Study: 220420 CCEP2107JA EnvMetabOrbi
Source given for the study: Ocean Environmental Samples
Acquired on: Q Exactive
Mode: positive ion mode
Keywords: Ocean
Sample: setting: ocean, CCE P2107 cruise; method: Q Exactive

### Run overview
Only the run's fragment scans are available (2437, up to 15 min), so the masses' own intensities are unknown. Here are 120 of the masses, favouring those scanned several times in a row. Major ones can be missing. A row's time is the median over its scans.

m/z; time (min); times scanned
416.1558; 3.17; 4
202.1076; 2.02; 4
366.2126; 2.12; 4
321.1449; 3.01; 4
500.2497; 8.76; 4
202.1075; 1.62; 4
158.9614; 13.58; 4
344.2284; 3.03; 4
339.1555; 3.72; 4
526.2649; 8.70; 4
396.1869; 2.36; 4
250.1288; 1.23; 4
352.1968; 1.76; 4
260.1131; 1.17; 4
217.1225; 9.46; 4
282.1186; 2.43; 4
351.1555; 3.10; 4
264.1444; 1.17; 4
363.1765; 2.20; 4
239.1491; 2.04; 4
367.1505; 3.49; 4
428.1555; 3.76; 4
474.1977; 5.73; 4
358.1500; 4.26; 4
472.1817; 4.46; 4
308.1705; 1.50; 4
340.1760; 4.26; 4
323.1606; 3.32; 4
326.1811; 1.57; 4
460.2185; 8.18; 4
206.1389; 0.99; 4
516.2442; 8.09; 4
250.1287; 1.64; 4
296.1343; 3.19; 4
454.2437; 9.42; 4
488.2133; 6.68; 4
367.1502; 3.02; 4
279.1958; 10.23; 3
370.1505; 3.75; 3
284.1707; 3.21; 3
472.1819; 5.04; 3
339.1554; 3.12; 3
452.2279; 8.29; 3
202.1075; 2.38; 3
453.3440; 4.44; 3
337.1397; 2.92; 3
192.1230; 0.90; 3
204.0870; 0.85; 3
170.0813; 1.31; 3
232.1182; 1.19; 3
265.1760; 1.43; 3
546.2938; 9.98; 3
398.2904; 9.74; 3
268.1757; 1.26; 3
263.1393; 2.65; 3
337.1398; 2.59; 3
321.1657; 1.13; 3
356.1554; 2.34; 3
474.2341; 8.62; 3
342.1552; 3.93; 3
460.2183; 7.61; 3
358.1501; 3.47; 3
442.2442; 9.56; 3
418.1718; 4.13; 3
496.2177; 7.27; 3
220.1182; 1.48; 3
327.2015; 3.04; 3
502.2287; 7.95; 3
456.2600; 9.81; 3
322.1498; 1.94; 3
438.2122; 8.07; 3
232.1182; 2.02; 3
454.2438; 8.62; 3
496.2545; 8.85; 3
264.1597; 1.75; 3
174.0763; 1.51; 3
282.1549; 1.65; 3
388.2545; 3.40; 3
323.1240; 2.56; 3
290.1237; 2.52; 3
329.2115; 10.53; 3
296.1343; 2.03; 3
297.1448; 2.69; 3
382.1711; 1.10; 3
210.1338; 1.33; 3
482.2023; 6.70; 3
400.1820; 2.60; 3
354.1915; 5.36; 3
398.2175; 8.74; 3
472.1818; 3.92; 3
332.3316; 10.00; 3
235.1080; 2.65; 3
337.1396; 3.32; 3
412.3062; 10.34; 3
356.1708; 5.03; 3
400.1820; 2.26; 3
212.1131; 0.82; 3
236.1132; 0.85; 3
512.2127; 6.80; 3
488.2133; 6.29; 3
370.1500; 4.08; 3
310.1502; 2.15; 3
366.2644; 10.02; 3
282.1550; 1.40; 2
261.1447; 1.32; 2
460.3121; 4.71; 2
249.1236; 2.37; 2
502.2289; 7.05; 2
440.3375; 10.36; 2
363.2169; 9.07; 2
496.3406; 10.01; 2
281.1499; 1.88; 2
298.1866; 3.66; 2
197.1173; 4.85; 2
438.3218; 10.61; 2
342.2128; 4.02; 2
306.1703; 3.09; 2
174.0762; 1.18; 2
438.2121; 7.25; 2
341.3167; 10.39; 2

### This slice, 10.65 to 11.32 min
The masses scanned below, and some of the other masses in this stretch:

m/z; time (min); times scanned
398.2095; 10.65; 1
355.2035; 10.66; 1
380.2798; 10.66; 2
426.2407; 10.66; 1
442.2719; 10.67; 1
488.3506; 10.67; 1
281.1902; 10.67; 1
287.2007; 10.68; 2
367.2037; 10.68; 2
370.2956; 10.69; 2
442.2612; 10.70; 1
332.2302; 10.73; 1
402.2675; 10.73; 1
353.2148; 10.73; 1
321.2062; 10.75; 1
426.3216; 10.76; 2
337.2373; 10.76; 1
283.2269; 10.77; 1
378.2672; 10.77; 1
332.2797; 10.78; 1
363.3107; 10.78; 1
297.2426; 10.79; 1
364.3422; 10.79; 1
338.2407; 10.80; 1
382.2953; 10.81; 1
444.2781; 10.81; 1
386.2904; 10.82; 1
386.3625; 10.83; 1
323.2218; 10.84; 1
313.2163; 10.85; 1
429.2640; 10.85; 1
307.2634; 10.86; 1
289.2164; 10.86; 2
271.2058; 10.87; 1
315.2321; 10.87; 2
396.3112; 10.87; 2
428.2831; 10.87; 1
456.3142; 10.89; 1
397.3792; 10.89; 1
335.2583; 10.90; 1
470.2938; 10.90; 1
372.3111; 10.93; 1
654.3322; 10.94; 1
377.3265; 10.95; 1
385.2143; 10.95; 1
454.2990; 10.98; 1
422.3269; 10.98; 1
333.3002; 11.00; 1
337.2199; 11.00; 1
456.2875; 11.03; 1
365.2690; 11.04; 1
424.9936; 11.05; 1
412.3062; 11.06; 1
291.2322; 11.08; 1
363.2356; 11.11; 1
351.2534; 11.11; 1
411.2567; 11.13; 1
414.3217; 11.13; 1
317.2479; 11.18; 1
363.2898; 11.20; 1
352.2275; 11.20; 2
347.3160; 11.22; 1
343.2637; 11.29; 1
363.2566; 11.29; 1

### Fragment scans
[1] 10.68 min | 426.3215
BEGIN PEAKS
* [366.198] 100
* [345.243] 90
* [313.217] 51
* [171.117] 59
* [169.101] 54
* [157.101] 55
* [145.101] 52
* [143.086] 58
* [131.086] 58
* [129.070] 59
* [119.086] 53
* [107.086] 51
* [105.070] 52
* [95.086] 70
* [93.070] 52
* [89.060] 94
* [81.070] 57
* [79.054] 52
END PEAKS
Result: Likely formula C24H40O5 ([M+NH4]+, ion C24H44NO5+).
Annotated peaks:
79.054: C6H7+
81.070: C6H9+
93.070: C7H9+
95.086: C7H11+
105.070: C8H9+
107.086: C8H11+
119.086: C9H11+
129.070: C10H9+
131.086: C10H11+
143.086: C11H11+
145.101: C11H13+
157.101: C12H13+
169.101: C13H13+
171.117: C13H15+
313.217: C21H29O2+
345.243: C22H33O3+

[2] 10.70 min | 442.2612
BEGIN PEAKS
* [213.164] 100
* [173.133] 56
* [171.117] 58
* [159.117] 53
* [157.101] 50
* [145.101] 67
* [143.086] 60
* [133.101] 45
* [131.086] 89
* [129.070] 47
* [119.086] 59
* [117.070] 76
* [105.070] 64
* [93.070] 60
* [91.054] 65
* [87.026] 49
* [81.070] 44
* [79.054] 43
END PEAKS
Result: Likely formula C23H36O5S ([M+NH4]+, ion C23H40NO5S+).
Annotated peaks:
79.054: C6H7+
81.070: C6H9+
87.026: C4H7S+
91.054: C7H7+
93.070: C7H9+
105.070: C8H9+
117.070: C9H9+
119.086: C9H11+
129.070: C10H9+
131.086: C10H11+
133.101: C10H13+
143.086: C11H11+
145.101: C11H13+
157.101: C12H13+
159.117: C12H15+
171.117: C13H15+
173.133: C13H17+
213.164: C16H21+

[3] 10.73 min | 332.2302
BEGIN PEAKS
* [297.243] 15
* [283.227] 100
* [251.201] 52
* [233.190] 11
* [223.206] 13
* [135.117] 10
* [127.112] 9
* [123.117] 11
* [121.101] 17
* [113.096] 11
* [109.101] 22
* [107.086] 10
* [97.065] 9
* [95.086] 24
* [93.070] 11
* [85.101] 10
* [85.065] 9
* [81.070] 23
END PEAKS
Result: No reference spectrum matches. Formula: undetermined. Fragments with one fitting formula: 135.117 C10H15+, 127.112 C8H15O+, 123.117 C9H15+, 121.101 C9H13+, 113.096 C7H13O+, 109.101 C8H13+, 107.086 C8H11+, 97.065 C6H9O+, 95.086 C7H11+, 93.070 C7H9+, 85.101 C6H13+, 85.065 C5H9O+, 81.070 C6H9+.

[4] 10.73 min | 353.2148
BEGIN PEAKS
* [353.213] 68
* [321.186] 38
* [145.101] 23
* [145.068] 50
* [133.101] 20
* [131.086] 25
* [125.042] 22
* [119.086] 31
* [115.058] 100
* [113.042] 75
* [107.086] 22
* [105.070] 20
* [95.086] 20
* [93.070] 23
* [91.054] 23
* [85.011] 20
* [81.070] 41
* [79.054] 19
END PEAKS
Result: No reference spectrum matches. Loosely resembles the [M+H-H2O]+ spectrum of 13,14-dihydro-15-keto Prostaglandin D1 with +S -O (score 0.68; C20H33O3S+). Candidate ion formulas, none certain: C20H33O3S+ 0.42. Fragments with one fitting formula: 145.101 C11H13+, 133.101 C10H13+, 131.086 C10H11+, 119.086 C9H11+, 107.086 C8H11+, 105.070 C8H9+, 95.086 C7H11+, 93.070 C7H9+, 91.054 C7H7+, 81.070 C6H9+, 79.054 C6H7+.

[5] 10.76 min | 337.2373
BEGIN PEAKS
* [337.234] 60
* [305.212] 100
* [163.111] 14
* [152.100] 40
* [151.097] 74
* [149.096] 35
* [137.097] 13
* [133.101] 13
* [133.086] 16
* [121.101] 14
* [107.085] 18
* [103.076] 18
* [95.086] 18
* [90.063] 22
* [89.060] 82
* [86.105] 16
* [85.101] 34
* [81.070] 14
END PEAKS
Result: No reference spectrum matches. Candidate ion formulas, none certain: C20H33O4+ 0.69. If C20H33O4+: fragment formulas: 305.212 C19H29O3+, 163.111 C11H15O+, 151.097 C6H15O4+, 149.096 C10H13O+, 137.097 C9H13O+, 133.101 C10H13+, 121.101 C9H13+, 107.085 C8H11+, 103.076 C5H11O2+, 95.086 C7H11+, 85.101 C6H13+, 81.070 C6H9+. Mass differences fit CH4O to 305.212.

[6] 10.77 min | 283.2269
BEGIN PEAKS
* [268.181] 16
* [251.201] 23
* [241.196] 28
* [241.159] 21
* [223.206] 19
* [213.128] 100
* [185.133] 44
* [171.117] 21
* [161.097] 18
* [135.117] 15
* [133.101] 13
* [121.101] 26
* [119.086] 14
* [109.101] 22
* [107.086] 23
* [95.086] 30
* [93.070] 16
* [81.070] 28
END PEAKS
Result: Best ion formula, uncertain: C17H31O3+.
Chance of each structure for C17H30O3 [M+H]+:
6-Oxabicyclo[3.1.0]hexane-2-undecanoic acid methyl ester, COC(=O)CCCCCCCCCCC1CCC2OC12, p=0.34
methyl 11-hydroxy-3,7,11-trimethyltrideca-2,4-dienoate, CCC(C)(O)CCCC(C)CC=CC(C)=CC(=O)OC, p=0.03
not listed, p=0.63
Annotated peaks:
81.070: C6H9+
93.070: C7H9+
95.086: C7H11+
107.086: C8H11+
109.101: C8H13+
119.086: C9H11+
121.101: C9H13+
133.101: C10H13+
135.117: C10H15+
185.133: C14H17+
223.206: C15H27O+ loss of C2H4O2
251.201: C16H27O2+ loss of CH4O

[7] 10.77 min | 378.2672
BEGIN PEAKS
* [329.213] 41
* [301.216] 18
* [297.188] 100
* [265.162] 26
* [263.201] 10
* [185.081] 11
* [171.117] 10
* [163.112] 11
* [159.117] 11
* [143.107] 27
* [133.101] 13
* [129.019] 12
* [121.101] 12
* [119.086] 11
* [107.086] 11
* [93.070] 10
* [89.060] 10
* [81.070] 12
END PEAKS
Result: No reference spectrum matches. Formula: undetermined. Fragments with one fitting formula: 171.117 C13H15+, 163.112 C11H15O+, 159.117 C12H15+, 143.107 C8H15O2+, 133.101 C10H13+, 129.019 C5H5O4+, 121.101 C9H13+, 119.086 C9H11+, 107.086 C8H11+, 93.070 C7H9+, 89.060 C4H9O2+, 81.070 C6H9+.

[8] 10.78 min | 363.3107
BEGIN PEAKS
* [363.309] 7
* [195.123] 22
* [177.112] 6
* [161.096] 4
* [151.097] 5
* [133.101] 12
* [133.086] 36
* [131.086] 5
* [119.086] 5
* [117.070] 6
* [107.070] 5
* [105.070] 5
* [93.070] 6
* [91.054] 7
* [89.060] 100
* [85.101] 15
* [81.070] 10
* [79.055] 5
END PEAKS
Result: Tentatively 3,6,9,12-Tetraoxatetracosan-1-ol, CCCCCCCCCCCCOCCOCCOCCOCCO or a related isomer (C20H42O5, [M+H]+). Likely class: Organooxygen compounds.
Chance of each structure for C20H42O5 [M+H]+:
3,6,9,12-Tetraoxatetracosan-1-ol, CCCCCCCCCCCCOCCOCCOCCOCCO, p=0.30
2-[2-[2-[2-(3-methylundecoxy)ethoxy]ethoxy]ethoxy]ethanol, CCCCCCCCC(C)CCOCCOCCOCCOCCO, p=0.03
not listed, p=0.67
Annotated peaks:
79.055: C6H7+
81.070: C6H9+
85.101: C6H13+
91.054: C7H7+
93.070: C7H9+
105.070: C8H9+
107.070: C4H11O3+
117.070: C9H9+
119.086: C9H11+
131.086: C10H11+
133.101: C10H13+
151.097: C6H15O4+
195.123: C8H19O5+
363.309: precursor

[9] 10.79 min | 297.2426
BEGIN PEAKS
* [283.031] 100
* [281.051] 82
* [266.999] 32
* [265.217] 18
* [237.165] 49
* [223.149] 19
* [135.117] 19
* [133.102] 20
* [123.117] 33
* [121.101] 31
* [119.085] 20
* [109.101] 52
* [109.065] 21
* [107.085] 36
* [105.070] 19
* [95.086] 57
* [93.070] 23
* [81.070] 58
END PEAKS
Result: Composition C18H33O3+; not identified further.
Annotated peaks:
81.070: C6H9+
93.070: C7H9+
95.086: C7H11+
105.070: C8H9+
107.085: C8H11+
109.065: C7H9O+
109.101: C8H13+
119.085: C9H11+
121.101: C9H13+
123.117: C9H15+
133.102: C10H13+
135.117: C10H15+
265.217: C17H29O2+ loss of CH4O

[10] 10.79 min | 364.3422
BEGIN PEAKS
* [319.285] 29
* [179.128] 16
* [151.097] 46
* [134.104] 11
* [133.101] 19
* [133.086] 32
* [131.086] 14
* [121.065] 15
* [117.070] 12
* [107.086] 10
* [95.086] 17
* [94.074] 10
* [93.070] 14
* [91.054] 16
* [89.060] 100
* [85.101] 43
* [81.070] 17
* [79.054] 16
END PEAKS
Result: Best ion formula, uncertain: C20H46NO4+.
Chance of each structure for C20H42O4 [M+NH4]+:
2-[2-(2-tetradecoxyethoxy)ethoxy]ethanol, CCCCCCCCCCCCCCOCCOCCOCCO, p=0.38
not listed, p=0.62
Annotated peaks:
79.054: C6H7+
81.070: C6H9+
85.101: C6H13+
91.054: C7H7+
93.070: C7H9+
95.086: C7H11+
107.086: C8H11+
133.101: C10H13+
151.097: C6H15O4+
179.128: C8H19O4+
319.285: C18H39O4+ loss of C2H7N

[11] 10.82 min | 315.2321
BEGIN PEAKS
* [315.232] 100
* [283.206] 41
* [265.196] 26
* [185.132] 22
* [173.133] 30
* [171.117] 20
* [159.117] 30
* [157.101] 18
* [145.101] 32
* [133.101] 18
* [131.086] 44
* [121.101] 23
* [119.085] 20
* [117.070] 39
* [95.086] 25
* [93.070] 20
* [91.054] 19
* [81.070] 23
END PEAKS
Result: Composition C21H31O2+; not identified further.
Annotated peaks:
81.070: C6H9+
91.054: C7H7+
93.070: C7H9+
95.086: C7H11+
117.070: C9H9+
119.085: C9H11+
121.101: C9H13+
131.086: C10H11+
133.101: C10H13+
145.101: C11H13+
157.101: C12H13+
159.117: C12H15+
171.117: C13H15+
173.133: C13H17+
185.132: C14H17+
265.196: C20H25+
283.206: C20H27O+ loss of CH4O
315.232: precursor

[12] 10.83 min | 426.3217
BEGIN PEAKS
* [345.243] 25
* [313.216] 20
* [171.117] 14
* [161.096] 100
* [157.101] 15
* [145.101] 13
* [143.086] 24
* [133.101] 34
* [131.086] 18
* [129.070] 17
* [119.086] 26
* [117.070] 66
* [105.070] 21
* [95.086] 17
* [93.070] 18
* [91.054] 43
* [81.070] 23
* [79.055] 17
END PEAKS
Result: Likely formula C24H40O5 ([M+NH4]+, ion C24H44NO5+).
Annotated peaks:
79.055: C6H7+
81.070: C6H9+
91.054: C7H7+
93.070: C7H9+
95.086: C7H11+
105.070: C8H9+
117.070: C9H9+
119.086: C9H11+
129.070: C10H9+
131.086: C10H11+
133.101: C10H13+
143.086: C11H11+
145.101: C11H13+
157.101: C12H13+
161.096: C11H13O+
171.117: C13H15+
313.216: C21H29O2+
345.243: C22H33O3+

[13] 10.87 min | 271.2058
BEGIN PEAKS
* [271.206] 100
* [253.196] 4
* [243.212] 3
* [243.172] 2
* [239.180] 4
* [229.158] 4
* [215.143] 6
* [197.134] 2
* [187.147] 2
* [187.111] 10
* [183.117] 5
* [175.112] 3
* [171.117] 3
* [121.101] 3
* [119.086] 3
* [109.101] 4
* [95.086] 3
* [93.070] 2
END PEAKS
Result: Composition C19H27O+; not identified further.
Annotated peaks:
93.070: C7H9+
95.086: C7H11+
109.101: C8H13+
119.086: C9H11+
121.101: C9H13+
171.117: C13H15+
175.112: C12H15O+ loss of C7H12
183.117: C14H15+ loss of C5H12O
187.111: C13H15O+ loss of C6H12
187.147: C14H19+ loss of C5H8O
215.143: C15H19O+ loss of C4H8
229.158: C16H21O+ loss of C3H6
239.180: C18H23+ loss of CH4O
243.212: C18H27+ loss of CO
253.196: C19H25+ loss of H2O
271.206: precursor

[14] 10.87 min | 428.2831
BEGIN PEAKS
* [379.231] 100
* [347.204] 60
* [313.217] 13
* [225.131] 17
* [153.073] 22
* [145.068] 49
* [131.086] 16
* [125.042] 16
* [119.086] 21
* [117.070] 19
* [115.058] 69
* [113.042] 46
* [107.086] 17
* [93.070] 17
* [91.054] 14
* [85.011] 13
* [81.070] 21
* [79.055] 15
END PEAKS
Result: Likely formula C23H38O4S ([M+NH4]+, ion C23H42NO4S+).
Annotated peaks:
79.055: C6H7+
81.070: C6H9+
85.011: C4H5S+
91.054: C7H7+
93.070: C7H9+
107.086: C8H11+
113.042: C6H9S+
115.058: C6H11S+
117.070: C9H9+
119.086: C9H11+
125.042: C7H9S+
131.086: C10H11+
145.068: C7H13OS+
153.073: C9H13S+
225.131: C13H21OS+
313.217: C21H29O2+
347.204: C21H31O2S+
379.231: C22H35O3S+

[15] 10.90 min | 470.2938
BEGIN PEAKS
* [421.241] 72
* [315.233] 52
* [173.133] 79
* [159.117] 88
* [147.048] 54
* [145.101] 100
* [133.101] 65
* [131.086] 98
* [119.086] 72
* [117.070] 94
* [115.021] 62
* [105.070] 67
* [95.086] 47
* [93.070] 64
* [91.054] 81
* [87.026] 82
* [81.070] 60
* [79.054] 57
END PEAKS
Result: Best ion formula, uncertain: C25H44NO5S+.
Annotated peaks:
79.054: C6H7+
81.070: C6H9+
87.026: C4H7S+
91.054: C7H7+
93.070: C7H9+
95.086: C7H11+
105.070: C8H9+
115.021: C5H7OS+
117.070: C9H9+
119.086: C9H11+
131.086: C10H11+
133.101: C10H13+
145.101: C11H13+
147.048: C6H11O2S+
159.117: C12H15+
173.133: C13H17+
315.233: C21H31O2+
421.241: C24H37O4S+

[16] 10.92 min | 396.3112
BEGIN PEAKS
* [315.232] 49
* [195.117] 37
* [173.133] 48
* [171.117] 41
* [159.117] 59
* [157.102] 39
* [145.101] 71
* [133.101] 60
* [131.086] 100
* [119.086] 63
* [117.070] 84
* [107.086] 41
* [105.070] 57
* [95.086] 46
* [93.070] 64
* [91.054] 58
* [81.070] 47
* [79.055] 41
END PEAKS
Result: Composition C23H42NO4+; not identified further.
Annotated peaks:
79.055: C6H7+
81.070: C6H9+
91.054: C7H7+
93.070: C7H9+
95.086: C7H11+
105.070: C8H9+
107.086: C8H11+
117.070: C9H9+
119.086: C9H11+
131.086: C10H11+
133.101: C10H13+
145.101: C11H13+
157.102: C12H13+
159.117: C12H15+
171.117: C13H15+
173.133: C13H17+
195.117: C15H15+
315.232: C21H31O2+

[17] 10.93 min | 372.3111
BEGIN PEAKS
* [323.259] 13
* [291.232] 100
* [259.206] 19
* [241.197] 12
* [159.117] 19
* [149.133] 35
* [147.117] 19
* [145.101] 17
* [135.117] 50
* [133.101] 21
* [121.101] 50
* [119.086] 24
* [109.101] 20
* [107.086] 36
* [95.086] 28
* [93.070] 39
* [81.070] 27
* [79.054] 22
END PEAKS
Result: Composition C21H42NO4+; not identified further. Likely class: Fatty Acyls.
Annotated peaks:
79.054: C6H7+
81.070: C6H9+
93.070: C7H9+
95.086: C7H11+
107.086: C8H11+
109.101: C8H13+
119.086: C9H11+
121.101: C9H13+
133.101: C10H13+
135.117: C10H15+
145.101: C11H13+
147.117: C11H15+
149.133: C11H17+
159.117: C12H15+
259.206: C18H27O+
291.232: C19H31O2+
323.259: C20H35O3+

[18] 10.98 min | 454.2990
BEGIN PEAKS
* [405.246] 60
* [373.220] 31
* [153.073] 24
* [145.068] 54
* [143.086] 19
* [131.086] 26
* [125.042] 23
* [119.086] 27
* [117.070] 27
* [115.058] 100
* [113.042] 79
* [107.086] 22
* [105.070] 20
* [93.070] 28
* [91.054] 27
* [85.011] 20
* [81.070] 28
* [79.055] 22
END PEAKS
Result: Best ion formula, uncertain: C25H44NO4S+.
Annotated peaks:
79.055: C6H7+
81.070: C6H9+
85.011: C4H5S+
91.054: C7H7+
93.070: C7H9+
105.070: C8H9+
107.086: C8H11+
113.042: C6H9S+
115.058: C6H11S+
117.070: C9H9+
119.086: C9H11+
125.042: C7H9S+
131.086: C10H11+
143.086: C11H11+
145.068: C7H13OS+
153.073: C9H13S+
373.220: C23H33O2S+
405.246: C24H37O3S+

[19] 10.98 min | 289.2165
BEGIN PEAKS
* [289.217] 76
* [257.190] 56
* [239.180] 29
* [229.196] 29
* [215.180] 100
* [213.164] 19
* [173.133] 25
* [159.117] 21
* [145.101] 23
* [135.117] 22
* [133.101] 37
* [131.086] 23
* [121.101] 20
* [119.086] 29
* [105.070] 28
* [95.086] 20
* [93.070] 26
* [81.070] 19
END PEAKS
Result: Composition C19H29O2+; not identified further.
Annotated peaks:
81.070: C6H9+
93.070: C7H9+
95.086: C7H11+
105.070: C8H9+
119.086: C9H11+
121.101: C9H13+
131.086: C10H11+
133.101: C10H13+
135.117: C10H15+
145.101: C11H13+
159.117: C12H15+
173.133: C13H17+
213.164: C16H21+ loss of C3H8O2
215.180: C16H23+ loss of C3H6O2
229.196: C17H25+ loss of C2H4O2
239.180: C18H23+
257.190: C18H25O+ loss of CH4O
289.217: precursor

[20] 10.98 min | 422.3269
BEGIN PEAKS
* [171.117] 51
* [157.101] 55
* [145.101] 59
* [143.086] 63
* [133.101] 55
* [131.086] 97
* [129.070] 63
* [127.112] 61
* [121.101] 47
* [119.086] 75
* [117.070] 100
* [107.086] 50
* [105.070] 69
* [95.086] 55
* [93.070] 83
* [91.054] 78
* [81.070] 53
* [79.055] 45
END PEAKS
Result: Likely formula C25H40O4 ([M+NH4]+, ion C25H44NO4+).
Annotated peaks:
79.055: C6H7+
81.070: C6H9+
91.054: C7H7+
93.070: C7H9+
95.086: C7H11+
105.070: C8H9+
107.086: C8H11+
117.070: C9H9+
119.086: C9H11+
121.101: C9H13+
127.112: C8H15O+
129.070: C10H9+
131.086: C10H11+
133.101: C10H13+
143.086: C11H11+
145.101: C11H13+
157.101: C12H13+
171.117: C13H15+

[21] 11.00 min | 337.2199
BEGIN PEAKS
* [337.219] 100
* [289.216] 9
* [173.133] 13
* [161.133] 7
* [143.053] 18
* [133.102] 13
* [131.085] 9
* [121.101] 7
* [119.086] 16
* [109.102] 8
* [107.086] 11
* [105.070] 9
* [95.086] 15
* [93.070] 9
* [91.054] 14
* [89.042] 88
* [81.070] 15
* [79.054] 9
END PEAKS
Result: Precursor ion composition C20H33O2S+; no structure assigned.
Annotated peaks:
79.054: C6H7+
81.070: C6H9+
89.042: C4H9S+
91.054: C7H7+
93.070: C7H9+
95.086: C7H11+
105.070: C8H9+
107.086: C8H11+
109.102: C8H13+
119.086: C9H11+
121.101: C9H13+
131.085: C10H11+
133.102: C10H13+
143.053: C7H11OS+
161.133: C12H17+
173.133: C13H17+
289.216: C19H29O2+ loss of CH4S
337.219: precursor

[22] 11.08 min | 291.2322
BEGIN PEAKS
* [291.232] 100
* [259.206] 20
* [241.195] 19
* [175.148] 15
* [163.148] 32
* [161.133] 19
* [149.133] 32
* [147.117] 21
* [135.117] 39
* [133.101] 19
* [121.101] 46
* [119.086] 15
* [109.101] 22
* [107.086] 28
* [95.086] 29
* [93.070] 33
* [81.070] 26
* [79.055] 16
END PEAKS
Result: Composition C19H31O2+; not identified further.
Annotated peaks:
79.055: C6H7+
81.070: C6H9+
93.070: C7H9+
95.086: C7H11+
107.086: C8H11+
109.101: C8H13+
119.086: C9H11+
121.101: C9H13+
133.101: C10H13+
135.117: C10H15+
147.117: C11H15+
149.133: C11H17+
161.133: C12H17+
163.148: C12H19+
175.148: C13H19+
241.195: C18H25+
259.206: C18H27O+ loss of CH4O
291.232: precursor

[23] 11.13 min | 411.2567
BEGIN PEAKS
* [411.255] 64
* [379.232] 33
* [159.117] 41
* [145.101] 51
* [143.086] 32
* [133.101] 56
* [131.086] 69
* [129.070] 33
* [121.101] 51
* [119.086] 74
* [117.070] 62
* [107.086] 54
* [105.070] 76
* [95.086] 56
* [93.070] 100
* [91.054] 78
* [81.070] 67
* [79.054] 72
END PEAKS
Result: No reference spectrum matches. Candidate ion formulas, none certain: C23H39O4S+ 0.54. If C23H39O4S+: peaks explained: 379.232 C22H35O3S+, 159.117 C12H15+, 145.101 C11H13+, 143.086 C11H11+, 133.101 C10H13+, 131.086 C10H11+, 129.070 C10H9+, 121.101 C9H13+, 119.086 C9H11+, 117.070 C9H9+, 107.086 C8H11+, 105.070 C8H9+, 95.086 C7H11+, 93.070 C7H9+, 91.054 C7H7+, 81.070 C6H9+, 79.054 C6H7+. Mass differences fit CH4O to 379.232.

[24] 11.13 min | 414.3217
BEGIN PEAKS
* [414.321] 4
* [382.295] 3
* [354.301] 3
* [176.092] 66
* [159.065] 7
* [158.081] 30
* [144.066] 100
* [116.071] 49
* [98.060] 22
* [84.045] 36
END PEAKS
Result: Likely formula C23H43NO5 ([M+H]+, ion C23H44NO5+). Likely class: Carboxylic acids and derivatives.
Annotated peaks:
84.045: C4H6NO+
98.060: C5H8NO+
116.071: C5H10NO2+
144.066: C6H10NO3+
158.081: C7H12NO3+
159.065: C7H11O4+
176.092: C7H14NO4+
414.321: precursor

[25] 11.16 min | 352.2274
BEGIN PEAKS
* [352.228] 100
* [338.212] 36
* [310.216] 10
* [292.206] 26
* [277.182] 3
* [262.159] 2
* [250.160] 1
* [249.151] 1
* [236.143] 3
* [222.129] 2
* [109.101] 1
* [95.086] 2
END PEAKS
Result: Likely formula C23H29NO2 ([M+H]+, ion C23H30NO2+).
Annotated peaks:
95.086: C7H11+
109.101: C8H13+
222.129: C16H16N+
236.143: C17H18N+
262.159: C19H20N+ loss of C4H10O2
292.206: C21H26N+ loss of C2H4O2
310.216: C21H28NO+ loss of C2H2O
338.212: C22H28NO2+ loss of CH2
352.228: precursor

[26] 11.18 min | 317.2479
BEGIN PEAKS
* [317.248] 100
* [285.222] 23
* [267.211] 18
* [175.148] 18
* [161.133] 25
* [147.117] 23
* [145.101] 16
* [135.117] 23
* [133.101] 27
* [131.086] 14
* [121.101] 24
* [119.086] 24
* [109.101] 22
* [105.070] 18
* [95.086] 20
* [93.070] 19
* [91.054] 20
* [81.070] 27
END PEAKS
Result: Composition C21H33O2+; not identified further.
Annotated peaks:
81.070: C6H9+
91.054: C7H7+
93.070: C7H9+
95.086: C7H11+
105.070: C8H9+
109.101: C8H13+
119.086: C9H11+
121.101: C9H13+
131.086: C10H11+
133.101: C10H13+
135.117: C10H15+
145.101: C11H13+
147.117: C11H15+
161.133: C12H17+
175.148: C13H19+
267.211: C20H27+
285.222: C20H29O+ loss of CH4O
317.248: precursor

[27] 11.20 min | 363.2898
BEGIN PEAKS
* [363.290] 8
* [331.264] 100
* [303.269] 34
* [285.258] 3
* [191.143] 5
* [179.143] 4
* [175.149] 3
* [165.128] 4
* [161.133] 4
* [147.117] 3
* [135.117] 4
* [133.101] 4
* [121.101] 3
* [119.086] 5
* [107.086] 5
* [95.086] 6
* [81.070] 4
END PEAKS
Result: Composition C23H39O3+; not identified further.
Annotated peaks:
95.086: C7H11+
107.086: C8H11+
119.086: C9H11+
133.101: C10H13+
165.128: C11H17O+
191.143: C13H19O+
303.269: C21H35O+ loss of C2H4O2
331.264: C22H35O2+ loss of CH4O
363.290: precursor

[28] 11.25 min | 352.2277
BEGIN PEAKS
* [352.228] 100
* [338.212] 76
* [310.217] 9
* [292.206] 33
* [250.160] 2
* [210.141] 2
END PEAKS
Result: Likely formula C23H29NO2 ([M+H]+, ion C23H30NO2+).
Annotated peaks:
292.206: C21H26N+ loss of C2H4O2
310.217: C21H28NO+ loss of C2H2O
338.212: C22H28NO2+ loss of CH2
352.228: precursor

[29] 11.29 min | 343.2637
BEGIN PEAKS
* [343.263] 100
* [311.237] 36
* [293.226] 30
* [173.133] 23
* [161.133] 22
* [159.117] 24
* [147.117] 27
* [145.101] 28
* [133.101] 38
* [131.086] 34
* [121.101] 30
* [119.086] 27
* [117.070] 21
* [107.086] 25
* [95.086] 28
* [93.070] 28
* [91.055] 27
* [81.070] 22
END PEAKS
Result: A weak lead: FA 22:6 methyl ester, C23H34O2, [M+H]+.
Annotated peaks:
81.070: C6H9+
91.055: C7H7+
93.070: C7H9+
95.086: C7H11+
107.086: C8H11+
117.070: C9H9+
119.086: C9H11+
121.101: C9H13+
131.086: C10H11+
133.101: C10H13+
145.101: C11H13+
147.117: C11H15+
159.117: C12H15+
161.133: C12H17+
173.133: C13H17+
293.226: C22H29+
311.237: C22H31O+ loss of CH4O
343.263: precursor

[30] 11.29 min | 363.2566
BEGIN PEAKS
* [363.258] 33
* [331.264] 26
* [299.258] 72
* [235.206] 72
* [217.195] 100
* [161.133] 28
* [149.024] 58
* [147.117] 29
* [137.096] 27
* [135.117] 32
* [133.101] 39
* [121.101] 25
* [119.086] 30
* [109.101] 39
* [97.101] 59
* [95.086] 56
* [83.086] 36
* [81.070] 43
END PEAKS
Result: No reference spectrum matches. Candidate ion formulas, none certain: C19H39O4S+ 0.44. Fragments with one fitting formula: 161.133 C12H17+, 147.117 C11H15+, 137.096 C9H13O+, 135.117 C10H15+, 133.101 C10H13+, 121.101 C9H13+, 119.086 C9H11+, 109.101 C8H13+, 97.101 C7H13+, 95.086 C7H11+, 83.086 C6H11+, 81.070 C6H9+.

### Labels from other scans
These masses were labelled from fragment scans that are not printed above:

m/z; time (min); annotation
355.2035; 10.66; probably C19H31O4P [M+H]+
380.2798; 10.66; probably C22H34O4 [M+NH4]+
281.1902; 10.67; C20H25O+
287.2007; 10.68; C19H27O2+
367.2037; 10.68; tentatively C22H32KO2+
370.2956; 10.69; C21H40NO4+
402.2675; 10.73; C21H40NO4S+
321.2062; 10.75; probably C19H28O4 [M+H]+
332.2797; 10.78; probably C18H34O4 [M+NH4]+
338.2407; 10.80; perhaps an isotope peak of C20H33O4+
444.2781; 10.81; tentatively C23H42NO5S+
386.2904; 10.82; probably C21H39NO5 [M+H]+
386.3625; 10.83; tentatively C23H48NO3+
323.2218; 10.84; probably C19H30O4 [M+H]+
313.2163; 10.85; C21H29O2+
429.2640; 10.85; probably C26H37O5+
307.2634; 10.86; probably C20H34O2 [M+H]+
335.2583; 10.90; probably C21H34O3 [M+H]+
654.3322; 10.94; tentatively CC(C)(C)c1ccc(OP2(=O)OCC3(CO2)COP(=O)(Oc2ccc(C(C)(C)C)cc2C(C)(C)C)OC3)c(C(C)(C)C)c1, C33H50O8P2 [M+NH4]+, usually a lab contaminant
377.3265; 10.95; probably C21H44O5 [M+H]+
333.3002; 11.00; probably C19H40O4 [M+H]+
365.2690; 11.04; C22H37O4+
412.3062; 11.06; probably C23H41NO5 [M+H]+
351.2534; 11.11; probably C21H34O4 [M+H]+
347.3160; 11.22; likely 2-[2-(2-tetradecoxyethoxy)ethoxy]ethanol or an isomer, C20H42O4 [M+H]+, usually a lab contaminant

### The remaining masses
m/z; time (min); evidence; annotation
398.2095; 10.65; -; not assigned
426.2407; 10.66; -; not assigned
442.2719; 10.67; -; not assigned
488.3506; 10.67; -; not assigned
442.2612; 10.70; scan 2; probably C23H36O5S [M+NH4]+
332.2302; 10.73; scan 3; not assigned
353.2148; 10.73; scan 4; not assigned
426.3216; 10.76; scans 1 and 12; probably C24H40O5 [M+NH4]+
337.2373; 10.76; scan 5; not assigned
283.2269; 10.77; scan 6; tentatively C17H31O3+
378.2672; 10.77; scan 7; not assigned
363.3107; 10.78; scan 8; tentatively 3,6,9,12-Tetraoxatetracosan-1-ol or an isomer, C20H42O5 [M+H]+, usually a lab contaminant
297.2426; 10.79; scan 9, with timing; probably [M+H-H2O]+ of the molecule that gives 332.2797 (C18H34O4)
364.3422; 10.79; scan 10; tentatively C20H46NO4+
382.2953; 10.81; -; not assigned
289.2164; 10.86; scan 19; C19H29O2+
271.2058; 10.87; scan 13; C19H27O+
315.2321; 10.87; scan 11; C21H31O2+
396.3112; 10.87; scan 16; C23H42NO4+
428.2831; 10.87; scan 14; probably C23H38O4S [M+NH4]+
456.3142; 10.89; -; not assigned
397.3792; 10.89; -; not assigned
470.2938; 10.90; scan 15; tentatively C25H44NO5S+
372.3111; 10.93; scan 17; C21H42NO4+
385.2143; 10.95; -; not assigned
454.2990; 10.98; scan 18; tentatively C25H44NO4S+
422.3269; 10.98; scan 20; probably C25H40O4 [M+NH4]+
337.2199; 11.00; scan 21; C20H33O2S+
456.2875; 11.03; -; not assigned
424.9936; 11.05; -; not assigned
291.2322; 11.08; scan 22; C19H31O2+
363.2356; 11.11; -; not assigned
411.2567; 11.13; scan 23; not assigned
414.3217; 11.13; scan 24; probably C23H43NO5 [M+H]+
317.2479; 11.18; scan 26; C21H33O2+
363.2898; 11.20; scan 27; C23H39O3+
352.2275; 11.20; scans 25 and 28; probably C23H29NO2 [M+H]+
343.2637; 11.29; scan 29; tentatively FA 22:6 methyl ester, C23H34O2 [M+H]+
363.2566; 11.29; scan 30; not assigned

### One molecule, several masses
- At 10.78 min, 2 masses probably come from one molecule, C18H34O4: 332.2797 [M+NH4]+ and 297.2426 [M+H-H2O]+.